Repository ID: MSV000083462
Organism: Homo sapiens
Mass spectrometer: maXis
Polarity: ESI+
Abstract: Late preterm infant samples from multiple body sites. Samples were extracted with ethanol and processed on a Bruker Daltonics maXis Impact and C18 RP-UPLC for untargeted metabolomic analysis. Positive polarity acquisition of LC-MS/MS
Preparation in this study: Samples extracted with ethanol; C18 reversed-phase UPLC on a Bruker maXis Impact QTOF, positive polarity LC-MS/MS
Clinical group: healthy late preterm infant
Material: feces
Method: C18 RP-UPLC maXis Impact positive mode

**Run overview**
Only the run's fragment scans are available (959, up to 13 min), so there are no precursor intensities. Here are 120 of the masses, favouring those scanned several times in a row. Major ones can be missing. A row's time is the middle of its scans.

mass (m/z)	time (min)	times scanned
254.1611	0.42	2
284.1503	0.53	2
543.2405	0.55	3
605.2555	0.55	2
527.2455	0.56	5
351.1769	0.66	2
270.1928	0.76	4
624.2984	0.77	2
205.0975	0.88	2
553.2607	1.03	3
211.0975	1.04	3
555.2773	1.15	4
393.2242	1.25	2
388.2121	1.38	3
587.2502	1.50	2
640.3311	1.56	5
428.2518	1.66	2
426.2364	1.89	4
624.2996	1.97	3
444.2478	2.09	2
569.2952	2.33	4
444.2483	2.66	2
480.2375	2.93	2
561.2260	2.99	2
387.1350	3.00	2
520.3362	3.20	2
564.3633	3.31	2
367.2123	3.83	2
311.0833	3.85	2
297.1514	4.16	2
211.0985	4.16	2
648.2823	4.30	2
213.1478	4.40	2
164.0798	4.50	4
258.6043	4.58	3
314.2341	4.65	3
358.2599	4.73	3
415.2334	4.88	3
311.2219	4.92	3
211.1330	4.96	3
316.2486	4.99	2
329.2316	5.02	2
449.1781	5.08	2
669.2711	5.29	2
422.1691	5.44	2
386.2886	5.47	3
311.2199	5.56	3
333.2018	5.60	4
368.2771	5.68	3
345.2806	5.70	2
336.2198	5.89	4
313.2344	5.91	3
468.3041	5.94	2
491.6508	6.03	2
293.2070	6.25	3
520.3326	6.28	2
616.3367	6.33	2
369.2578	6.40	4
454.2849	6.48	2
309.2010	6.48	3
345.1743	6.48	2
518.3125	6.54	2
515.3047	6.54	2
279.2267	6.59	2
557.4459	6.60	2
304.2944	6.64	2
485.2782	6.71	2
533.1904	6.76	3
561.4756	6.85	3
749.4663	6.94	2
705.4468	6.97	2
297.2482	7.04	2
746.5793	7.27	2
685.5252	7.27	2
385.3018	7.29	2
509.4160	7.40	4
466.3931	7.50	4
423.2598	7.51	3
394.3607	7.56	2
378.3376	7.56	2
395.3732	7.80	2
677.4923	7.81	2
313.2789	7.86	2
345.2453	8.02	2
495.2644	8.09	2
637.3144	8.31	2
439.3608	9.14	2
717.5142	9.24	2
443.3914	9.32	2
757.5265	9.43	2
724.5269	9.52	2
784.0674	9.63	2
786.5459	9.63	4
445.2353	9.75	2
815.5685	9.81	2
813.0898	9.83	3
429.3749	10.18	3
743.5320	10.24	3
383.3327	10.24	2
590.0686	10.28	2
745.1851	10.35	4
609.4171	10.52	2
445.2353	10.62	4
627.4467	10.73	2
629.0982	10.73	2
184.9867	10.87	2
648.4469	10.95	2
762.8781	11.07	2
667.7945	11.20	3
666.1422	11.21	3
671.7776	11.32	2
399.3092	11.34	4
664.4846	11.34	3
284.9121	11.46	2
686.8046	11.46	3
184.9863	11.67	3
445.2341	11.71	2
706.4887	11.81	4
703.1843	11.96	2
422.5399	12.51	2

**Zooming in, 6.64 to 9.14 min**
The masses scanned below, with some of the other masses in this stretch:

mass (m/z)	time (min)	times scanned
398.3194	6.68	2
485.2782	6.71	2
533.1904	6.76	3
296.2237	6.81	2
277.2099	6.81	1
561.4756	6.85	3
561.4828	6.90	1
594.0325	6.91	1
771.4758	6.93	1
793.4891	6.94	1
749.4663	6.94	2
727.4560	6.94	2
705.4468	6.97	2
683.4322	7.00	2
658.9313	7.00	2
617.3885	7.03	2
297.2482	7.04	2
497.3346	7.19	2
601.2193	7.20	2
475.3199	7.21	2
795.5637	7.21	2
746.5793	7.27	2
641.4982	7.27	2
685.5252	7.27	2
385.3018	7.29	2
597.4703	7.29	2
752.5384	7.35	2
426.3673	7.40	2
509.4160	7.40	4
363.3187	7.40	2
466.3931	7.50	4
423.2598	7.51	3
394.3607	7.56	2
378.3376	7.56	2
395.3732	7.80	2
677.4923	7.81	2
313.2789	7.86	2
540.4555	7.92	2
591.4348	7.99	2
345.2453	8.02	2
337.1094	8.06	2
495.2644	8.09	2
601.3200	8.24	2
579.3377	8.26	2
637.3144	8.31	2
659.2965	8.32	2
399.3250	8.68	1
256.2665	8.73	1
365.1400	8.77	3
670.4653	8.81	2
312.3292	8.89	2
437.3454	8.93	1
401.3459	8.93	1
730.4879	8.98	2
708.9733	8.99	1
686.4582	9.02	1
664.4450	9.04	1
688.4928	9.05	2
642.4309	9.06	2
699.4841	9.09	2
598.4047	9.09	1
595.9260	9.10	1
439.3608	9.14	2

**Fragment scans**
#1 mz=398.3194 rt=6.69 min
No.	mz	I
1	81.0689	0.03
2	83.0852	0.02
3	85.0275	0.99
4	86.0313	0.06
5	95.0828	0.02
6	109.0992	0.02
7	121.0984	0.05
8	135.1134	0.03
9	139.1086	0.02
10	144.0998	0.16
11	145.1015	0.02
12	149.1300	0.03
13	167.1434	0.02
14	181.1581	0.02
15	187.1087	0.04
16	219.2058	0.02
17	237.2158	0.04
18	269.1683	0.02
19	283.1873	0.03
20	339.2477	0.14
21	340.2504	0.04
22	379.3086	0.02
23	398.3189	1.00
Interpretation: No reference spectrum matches. Ranked ion formulas (unconfirmed): C25H40N3O+, score 0.13. Neutral losses: C3H9N to 339.2477.

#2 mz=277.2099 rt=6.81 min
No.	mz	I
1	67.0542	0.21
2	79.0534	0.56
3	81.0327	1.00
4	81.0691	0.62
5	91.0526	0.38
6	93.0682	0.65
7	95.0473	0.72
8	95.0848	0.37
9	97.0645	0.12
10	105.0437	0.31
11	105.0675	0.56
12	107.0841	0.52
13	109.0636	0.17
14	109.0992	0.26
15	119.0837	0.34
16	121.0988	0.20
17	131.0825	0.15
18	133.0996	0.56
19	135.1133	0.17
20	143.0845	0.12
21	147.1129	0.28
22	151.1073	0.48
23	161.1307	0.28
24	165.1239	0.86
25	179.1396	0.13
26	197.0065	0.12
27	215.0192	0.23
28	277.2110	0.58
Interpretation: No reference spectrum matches. No confident formula. By mass alone: 151.1073 C5H15N2O3+, 147.1129 C6H15N2O2+.

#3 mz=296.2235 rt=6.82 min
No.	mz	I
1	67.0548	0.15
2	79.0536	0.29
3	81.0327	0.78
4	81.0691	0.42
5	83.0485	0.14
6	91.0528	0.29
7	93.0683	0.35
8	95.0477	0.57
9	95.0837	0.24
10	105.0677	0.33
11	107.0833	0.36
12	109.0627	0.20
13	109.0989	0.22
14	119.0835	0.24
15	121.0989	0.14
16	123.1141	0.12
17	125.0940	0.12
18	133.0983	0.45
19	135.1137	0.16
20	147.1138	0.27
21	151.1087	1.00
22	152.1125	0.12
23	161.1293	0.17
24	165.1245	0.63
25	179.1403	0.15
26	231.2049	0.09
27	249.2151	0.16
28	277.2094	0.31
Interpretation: The ion is C17H30NO3+. A better scan would help confirm this. Some main peaks are unassigned, so the spectrum may be mixed.

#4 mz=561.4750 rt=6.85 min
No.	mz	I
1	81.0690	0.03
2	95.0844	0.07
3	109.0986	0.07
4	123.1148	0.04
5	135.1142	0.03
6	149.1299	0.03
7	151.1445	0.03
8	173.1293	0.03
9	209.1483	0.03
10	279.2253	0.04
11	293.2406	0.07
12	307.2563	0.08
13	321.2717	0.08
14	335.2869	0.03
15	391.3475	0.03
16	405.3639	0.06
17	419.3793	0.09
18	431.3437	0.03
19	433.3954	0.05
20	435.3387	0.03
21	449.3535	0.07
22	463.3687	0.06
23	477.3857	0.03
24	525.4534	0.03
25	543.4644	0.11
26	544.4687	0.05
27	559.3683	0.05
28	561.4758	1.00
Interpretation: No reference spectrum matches. No confident formula. Neutral losses: H2O to 543.4644, 2 H2O to 525.4534.

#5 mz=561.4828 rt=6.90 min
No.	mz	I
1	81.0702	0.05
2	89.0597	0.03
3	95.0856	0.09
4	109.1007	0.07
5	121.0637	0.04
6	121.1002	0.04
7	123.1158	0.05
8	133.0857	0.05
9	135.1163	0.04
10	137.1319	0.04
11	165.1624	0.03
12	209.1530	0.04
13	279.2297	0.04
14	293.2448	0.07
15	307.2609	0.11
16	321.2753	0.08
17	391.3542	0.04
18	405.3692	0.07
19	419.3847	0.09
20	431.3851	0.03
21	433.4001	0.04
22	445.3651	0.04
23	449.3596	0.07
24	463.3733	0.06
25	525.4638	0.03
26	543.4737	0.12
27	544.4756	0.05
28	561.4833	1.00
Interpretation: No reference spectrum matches. No confident formula. Neutral losses: H2O to 543.4737, 2 H2O to 525.4638. By mass alone: 89.0597 C4H9O2+, 81.0702 C6H9+. Possible markers: 89.0597 (polyethylene glycol unit).

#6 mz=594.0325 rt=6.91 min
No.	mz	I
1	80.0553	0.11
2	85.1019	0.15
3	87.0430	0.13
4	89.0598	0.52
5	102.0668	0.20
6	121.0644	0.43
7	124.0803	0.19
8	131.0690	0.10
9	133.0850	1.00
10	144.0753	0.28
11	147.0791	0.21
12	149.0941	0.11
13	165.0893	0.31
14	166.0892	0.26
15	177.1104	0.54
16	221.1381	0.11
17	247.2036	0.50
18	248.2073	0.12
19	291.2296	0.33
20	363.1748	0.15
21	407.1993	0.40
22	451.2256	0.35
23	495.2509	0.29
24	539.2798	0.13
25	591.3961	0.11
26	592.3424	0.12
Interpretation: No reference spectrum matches. No confident formula. By mass alone: 89.0598 C4H9O2+, 85.1019 C6H13+. Possible markers: 89.0598 (polyethylene glycol unit).

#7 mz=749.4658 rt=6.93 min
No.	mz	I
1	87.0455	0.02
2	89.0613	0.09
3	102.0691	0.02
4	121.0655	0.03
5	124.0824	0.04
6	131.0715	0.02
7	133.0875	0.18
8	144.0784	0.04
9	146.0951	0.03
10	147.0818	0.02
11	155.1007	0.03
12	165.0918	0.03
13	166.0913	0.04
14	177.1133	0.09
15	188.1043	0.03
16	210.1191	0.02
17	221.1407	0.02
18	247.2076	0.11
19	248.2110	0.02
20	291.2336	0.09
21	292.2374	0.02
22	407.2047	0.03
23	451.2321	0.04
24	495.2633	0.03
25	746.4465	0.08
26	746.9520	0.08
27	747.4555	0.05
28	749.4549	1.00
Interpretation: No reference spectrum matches. No confident formula. By mass alone: 89.0613 C4H9O2+, 87.0455 C4H7O2+. Possible markers: 89.0613 (polyethylene glycol unit).

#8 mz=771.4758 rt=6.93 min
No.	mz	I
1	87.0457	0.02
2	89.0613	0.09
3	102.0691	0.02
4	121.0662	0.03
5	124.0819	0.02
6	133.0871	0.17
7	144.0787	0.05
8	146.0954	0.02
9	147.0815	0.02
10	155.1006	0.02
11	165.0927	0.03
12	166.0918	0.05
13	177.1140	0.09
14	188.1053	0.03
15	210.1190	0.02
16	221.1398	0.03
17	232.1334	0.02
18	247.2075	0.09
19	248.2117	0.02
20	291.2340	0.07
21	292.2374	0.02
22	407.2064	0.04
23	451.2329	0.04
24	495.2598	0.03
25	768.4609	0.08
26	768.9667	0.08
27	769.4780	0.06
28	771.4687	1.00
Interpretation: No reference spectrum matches. No confident formula. By mass alone: 89.0613 C4H9O2+, 87.0457 C4H7O2+. Possible markers: 89.0613 (polyethylene glycol unit).

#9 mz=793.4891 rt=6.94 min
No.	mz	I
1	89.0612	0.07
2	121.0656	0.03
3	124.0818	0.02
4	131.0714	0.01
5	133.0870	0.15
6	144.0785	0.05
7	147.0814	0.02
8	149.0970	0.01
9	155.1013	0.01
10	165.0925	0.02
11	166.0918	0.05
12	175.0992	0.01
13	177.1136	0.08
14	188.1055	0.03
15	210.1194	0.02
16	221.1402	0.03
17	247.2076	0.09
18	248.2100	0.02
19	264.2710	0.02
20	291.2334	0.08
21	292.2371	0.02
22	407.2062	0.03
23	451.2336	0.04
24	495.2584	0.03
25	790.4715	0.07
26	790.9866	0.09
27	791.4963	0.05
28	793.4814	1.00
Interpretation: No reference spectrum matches. No confident formula. By mass alone: 89.0612 C4H9O2+. Possible markers: 89.0612 (polyethylene glycol unit).

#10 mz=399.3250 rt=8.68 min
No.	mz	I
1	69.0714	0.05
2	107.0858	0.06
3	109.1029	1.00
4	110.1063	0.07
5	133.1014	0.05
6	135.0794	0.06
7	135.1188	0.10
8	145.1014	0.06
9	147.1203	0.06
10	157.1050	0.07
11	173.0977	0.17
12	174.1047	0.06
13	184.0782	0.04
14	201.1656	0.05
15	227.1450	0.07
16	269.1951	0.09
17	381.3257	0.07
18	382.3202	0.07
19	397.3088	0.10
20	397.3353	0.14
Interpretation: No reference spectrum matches. Ranked ion formulas (unconfirmed): C22H43N2O4+, score 0.32. By mass alone: 135.1188 C10H15+, 109.1029 C8H13+, 69.0714 C5H9+.

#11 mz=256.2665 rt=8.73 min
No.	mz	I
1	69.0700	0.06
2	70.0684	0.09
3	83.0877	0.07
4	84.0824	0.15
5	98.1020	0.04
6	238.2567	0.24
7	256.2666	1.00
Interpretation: The ion is C16H34NO+. A better scan would help confirm this.

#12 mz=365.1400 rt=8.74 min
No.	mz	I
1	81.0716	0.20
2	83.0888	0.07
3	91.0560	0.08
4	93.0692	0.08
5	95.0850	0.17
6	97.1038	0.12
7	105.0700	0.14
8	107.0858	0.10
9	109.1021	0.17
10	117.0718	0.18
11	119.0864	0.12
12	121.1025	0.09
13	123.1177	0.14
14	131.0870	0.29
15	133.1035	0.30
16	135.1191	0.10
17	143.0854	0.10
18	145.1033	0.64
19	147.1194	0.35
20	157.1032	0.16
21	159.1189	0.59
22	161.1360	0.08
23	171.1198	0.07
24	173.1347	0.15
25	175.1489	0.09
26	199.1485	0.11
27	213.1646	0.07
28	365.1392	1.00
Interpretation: Best ion formula, uncertain: C22H21O5+. Confidence 0.64.
Annotated peaks: m/z 81.0716 C6H9+; m/z 91.0560 C7H7+; m/z 93.0692 C7H9+; m/z 95.0850 C7H11+; m/z 105.0700 C8H9+; m/z 107.0858 C8H11+; m/z 109.1021 C8H13+; m/z 117.0718 C9H9+; m/z 119.0864 C9H11+; m/z 121.1025 C9H13+; m/z 131.0870 C10H11+; m/z 143.0854 C11H11+; m/z 145.1033 C11H13+; m/z 157.1032 C12H13+; m/z 159.1189 C12H15+; m/z 365.1392 C22H21O5+ (precursor)

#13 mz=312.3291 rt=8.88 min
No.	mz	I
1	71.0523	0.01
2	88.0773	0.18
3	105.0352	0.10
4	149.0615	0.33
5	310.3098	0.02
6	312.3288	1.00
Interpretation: The ion is C20H42NO+. A better scan would help confirm this.

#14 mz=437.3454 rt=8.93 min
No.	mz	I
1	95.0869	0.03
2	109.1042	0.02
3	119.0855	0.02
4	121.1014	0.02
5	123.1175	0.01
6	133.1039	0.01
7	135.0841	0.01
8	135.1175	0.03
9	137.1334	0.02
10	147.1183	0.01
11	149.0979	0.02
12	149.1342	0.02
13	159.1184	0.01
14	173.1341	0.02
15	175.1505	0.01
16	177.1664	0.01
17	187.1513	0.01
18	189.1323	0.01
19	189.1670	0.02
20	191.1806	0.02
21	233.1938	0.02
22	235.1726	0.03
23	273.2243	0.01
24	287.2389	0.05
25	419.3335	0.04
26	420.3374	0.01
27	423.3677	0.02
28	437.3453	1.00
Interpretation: Best ion formula, uncertain: C30H45O2+. Confidence 0.52.
Annotated peaks: m/z 95.0869 C7H11+; m/z 119.0855 C9H11+; m/z 121.1014 C9H13+; m/z 123.1175 C9H15+; m/z 135.1175 C10H15+; m/z 137.1334 C10H17+; m/z 147.1183 C11H15+; m/z 149.0979 C10H13O+; m/z 149.1342 C11H17+; m/z 159.1184 C12H15+; m/z 173.1341 C13H17+; m/z 175.1505 C13H19+; m/z 177.1664 C13H21+; m/z 191.1806 C14H23+; m/z 235.1726 C15H23O2+; m/z 273.2243 C19H29O+ loss of C11H16O; m/z 287.2389 C20H31O+ loss of C10H14O; m/z 419.3335 C30H43O+ loss of H2O; m/z 437.3453 C30H45O2+ (precursor)

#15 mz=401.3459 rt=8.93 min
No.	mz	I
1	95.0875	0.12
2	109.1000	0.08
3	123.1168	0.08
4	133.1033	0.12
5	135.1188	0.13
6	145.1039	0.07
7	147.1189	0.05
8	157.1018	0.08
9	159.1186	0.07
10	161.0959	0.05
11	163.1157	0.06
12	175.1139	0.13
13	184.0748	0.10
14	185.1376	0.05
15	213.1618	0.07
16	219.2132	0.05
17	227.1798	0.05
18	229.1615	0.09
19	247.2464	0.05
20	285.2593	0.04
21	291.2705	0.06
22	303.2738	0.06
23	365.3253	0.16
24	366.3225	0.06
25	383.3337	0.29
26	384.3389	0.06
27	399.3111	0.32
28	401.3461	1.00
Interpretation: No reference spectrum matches. No confident formula. Neutral losses: H2O to 383.3337, 2 H2O to 365.3253. By mass alone: 159.1186 C12H15+, 135.1188 C10H15+, 95.0875 C7H11+.

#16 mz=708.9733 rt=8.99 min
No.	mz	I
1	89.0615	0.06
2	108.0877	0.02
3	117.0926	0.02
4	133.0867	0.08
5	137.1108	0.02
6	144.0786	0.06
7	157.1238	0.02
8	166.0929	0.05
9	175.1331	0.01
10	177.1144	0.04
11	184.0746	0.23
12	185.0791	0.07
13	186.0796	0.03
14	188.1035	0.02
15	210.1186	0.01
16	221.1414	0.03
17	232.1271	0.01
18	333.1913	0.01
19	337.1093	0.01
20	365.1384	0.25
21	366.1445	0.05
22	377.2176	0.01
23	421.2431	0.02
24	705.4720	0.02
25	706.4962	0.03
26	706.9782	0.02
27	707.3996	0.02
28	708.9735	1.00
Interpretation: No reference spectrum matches. No confident formula. By mass alone: 117.0926 C6H13O2+, 89.0615 C4H9O2+. Possible markers: 89.0615 (polyethylene glycol unit).

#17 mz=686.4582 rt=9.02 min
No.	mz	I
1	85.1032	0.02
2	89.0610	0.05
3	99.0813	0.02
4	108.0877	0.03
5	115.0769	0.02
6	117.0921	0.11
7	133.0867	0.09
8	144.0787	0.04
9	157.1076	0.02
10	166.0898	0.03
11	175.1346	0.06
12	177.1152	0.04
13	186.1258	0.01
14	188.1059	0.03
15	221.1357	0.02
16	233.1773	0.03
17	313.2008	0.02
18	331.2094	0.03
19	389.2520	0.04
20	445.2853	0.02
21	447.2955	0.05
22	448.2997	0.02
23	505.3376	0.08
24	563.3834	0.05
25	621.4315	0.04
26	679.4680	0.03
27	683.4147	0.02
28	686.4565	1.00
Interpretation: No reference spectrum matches. No confident formula. By mass alone: 115.0769 C6H11O2+, 89.0610 C4H9O2+. Possible markers: 89.0610 (polyethylene glycol unit).

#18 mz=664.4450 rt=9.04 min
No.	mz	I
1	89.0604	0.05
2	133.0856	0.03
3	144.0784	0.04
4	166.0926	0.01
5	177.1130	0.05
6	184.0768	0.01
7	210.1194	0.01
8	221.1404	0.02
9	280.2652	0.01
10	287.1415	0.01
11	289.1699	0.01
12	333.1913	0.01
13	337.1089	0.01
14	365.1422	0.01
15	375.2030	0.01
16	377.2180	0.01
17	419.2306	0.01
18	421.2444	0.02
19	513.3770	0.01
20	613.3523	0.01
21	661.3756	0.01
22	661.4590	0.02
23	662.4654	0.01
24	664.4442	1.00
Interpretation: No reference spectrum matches. Ranked ion formulas (unconfirmed): C37H62NO9+, score 0.20. By mass alone: 89.0604 C4H9O2+. Possible markers: 89.0604 (polyethylene glycol unit).

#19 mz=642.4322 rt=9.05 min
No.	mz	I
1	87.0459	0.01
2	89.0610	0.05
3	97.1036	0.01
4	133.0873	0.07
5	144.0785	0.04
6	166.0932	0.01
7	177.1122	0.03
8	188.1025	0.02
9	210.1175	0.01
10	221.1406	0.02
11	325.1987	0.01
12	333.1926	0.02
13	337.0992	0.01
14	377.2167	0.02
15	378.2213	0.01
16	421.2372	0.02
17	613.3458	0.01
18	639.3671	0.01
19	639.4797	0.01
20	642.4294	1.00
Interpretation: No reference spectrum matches. No confident formula. By mass alone: 89.0610 C4H9O2+, 87.0459 C4H7O2+. Possible markers: 89.0610 (polyethylene glycol unit).

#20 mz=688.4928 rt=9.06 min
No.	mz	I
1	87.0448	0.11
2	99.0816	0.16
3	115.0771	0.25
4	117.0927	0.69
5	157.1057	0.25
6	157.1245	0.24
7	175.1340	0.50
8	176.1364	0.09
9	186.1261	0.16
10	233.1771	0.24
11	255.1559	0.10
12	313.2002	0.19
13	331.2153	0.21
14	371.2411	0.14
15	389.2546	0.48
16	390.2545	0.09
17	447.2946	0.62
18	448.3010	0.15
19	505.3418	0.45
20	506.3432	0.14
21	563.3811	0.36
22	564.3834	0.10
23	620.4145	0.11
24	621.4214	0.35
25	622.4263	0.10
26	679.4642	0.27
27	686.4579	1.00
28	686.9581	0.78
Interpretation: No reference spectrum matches. No confident formula. By mass alone: 157.1245 C9H17O2+, 117.0927 C6H13O2+, 115.0771 C6H11O2+, 87.0448 C4H7O2+.

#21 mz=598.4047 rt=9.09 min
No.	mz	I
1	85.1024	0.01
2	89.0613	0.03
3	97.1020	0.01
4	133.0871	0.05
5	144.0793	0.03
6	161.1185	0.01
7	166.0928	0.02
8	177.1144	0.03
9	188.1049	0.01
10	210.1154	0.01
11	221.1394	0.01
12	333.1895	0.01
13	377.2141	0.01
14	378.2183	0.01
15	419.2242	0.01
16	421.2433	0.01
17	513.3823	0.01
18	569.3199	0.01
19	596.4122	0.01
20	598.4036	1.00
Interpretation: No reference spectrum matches. No confident formula. By mass alone: 97.1020 C7H13+, 89.0613 C4H9O2+, 85.1024 C6H13+. Possible markers: 89.0613 (polyethylene glycol unit).

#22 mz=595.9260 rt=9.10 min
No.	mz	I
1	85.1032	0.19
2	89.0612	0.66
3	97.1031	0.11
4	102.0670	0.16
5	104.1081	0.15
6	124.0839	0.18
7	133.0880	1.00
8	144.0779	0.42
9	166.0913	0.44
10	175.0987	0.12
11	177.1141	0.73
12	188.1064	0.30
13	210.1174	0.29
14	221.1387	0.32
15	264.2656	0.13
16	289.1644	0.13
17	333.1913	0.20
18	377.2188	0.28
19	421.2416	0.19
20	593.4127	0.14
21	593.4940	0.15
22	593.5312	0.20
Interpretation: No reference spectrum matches. No confident formula. By mass alone: 104.1081 C5H14NO+, 97.1031 C7H13+, 89.0612 C4H9O2+. Possible markers: 104.1081 (choline), 89.0612 (polyethylene glycol unit).

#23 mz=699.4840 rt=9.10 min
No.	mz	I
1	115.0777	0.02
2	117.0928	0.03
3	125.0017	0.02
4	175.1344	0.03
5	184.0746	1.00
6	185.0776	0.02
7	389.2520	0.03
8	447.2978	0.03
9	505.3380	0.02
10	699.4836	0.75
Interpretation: A weak lead: PC 30:4, C38H68NO8P, [M+H]+. The selected precursor is its M+1 isotope peak. Confidence 0.60.

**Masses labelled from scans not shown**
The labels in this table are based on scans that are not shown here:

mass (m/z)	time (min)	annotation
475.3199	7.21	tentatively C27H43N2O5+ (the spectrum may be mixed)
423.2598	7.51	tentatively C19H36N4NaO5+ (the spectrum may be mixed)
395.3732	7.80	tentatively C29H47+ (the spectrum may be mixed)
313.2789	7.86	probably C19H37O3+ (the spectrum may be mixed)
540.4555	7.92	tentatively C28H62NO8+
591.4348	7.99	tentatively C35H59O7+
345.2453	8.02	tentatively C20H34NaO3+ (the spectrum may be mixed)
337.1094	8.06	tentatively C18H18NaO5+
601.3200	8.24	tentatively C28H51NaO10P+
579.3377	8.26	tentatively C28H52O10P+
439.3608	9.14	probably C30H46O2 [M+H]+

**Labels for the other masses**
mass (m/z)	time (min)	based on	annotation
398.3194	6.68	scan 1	unknown
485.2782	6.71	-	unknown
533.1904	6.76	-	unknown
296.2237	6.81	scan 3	probably C17H30NO3+ (the spectrum may be mixed)
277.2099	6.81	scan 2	unknown
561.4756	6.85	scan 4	unknown
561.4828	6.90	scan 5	unknown
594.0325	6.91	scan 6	unknown
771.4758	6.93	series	probably a PEG-type polymer or detergent, one of a series with steps of C2H4O
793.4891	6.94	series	probably a PEG-type polymer or detergent, one of a series with steps of C2H4O
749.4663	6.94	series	probably a PEG-type polymer or detergent, one of a series with steps of C2H4O
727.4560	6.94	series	probably a PEG-type polymer or detergent, one of a series with steps of C2H4O
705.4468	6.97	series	probably a PEG-type polymer or detergent, one of a series with steps of C2H4O
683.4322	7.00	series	probably a PEG-type polymer or detergent, one of a series with steps of C2H4O
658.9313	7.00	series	probably a PEG-type polymer or detergent, one of a series with steps of C2H4O
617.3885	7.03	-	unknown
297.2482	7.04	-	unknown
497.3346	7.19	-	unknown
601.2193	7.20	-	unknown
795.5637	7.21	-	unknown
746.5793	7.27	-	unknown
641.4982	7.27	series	probably a PEG-type polymer or detergent, one of a series with steps of C2H4O
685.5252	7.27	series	probably a PEG-type polymer or detergent, one of a series with steps of C2H4O
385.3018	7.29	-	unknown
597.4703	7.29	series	probably a PEG-type polymer or detergent, one of a series with steps of C2H4O
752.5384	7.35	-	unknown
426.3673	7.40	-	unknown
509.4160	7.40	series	probably a PEG-type polymer or detergent, one of a series with steps of C2H4O
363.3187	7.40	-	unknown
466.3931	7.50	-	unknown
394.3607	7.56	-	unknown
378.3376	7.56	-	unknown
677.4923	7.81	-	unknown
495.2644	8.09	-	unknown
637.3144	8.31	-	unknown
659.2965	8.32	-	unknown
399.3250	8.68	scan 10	unknown
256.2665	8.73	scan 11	probably C16H34NO+
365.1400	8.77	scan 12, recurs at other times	tentatively C22H21O5+ (perhaps background, or a peak's tail)
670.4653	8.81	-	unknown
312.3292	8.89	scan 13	probably C20H42NO+
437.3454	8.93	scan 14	tentatively C30H45O2+
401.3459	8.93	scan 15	unknown
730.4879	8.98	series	probably a PEG-type polymer or detergent, one of a series with steps of C2H4O
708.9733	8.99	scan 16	unknown
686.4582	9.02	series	probably a PEG-type polymer or detergent, one of a series with steps of C2H4O
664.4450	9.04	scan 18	unknown
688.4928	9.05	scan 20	unknown
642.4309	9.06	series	probably a PEG-type polymer or detergent, one of a series with steps of C2H4O
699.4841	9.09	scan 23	perhaps an isotope peak of C38H69NO8P+
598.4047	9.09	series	probably a PEG-type polymer or detergent, one of a series with steps of C2H4O
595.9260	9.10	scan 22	unknown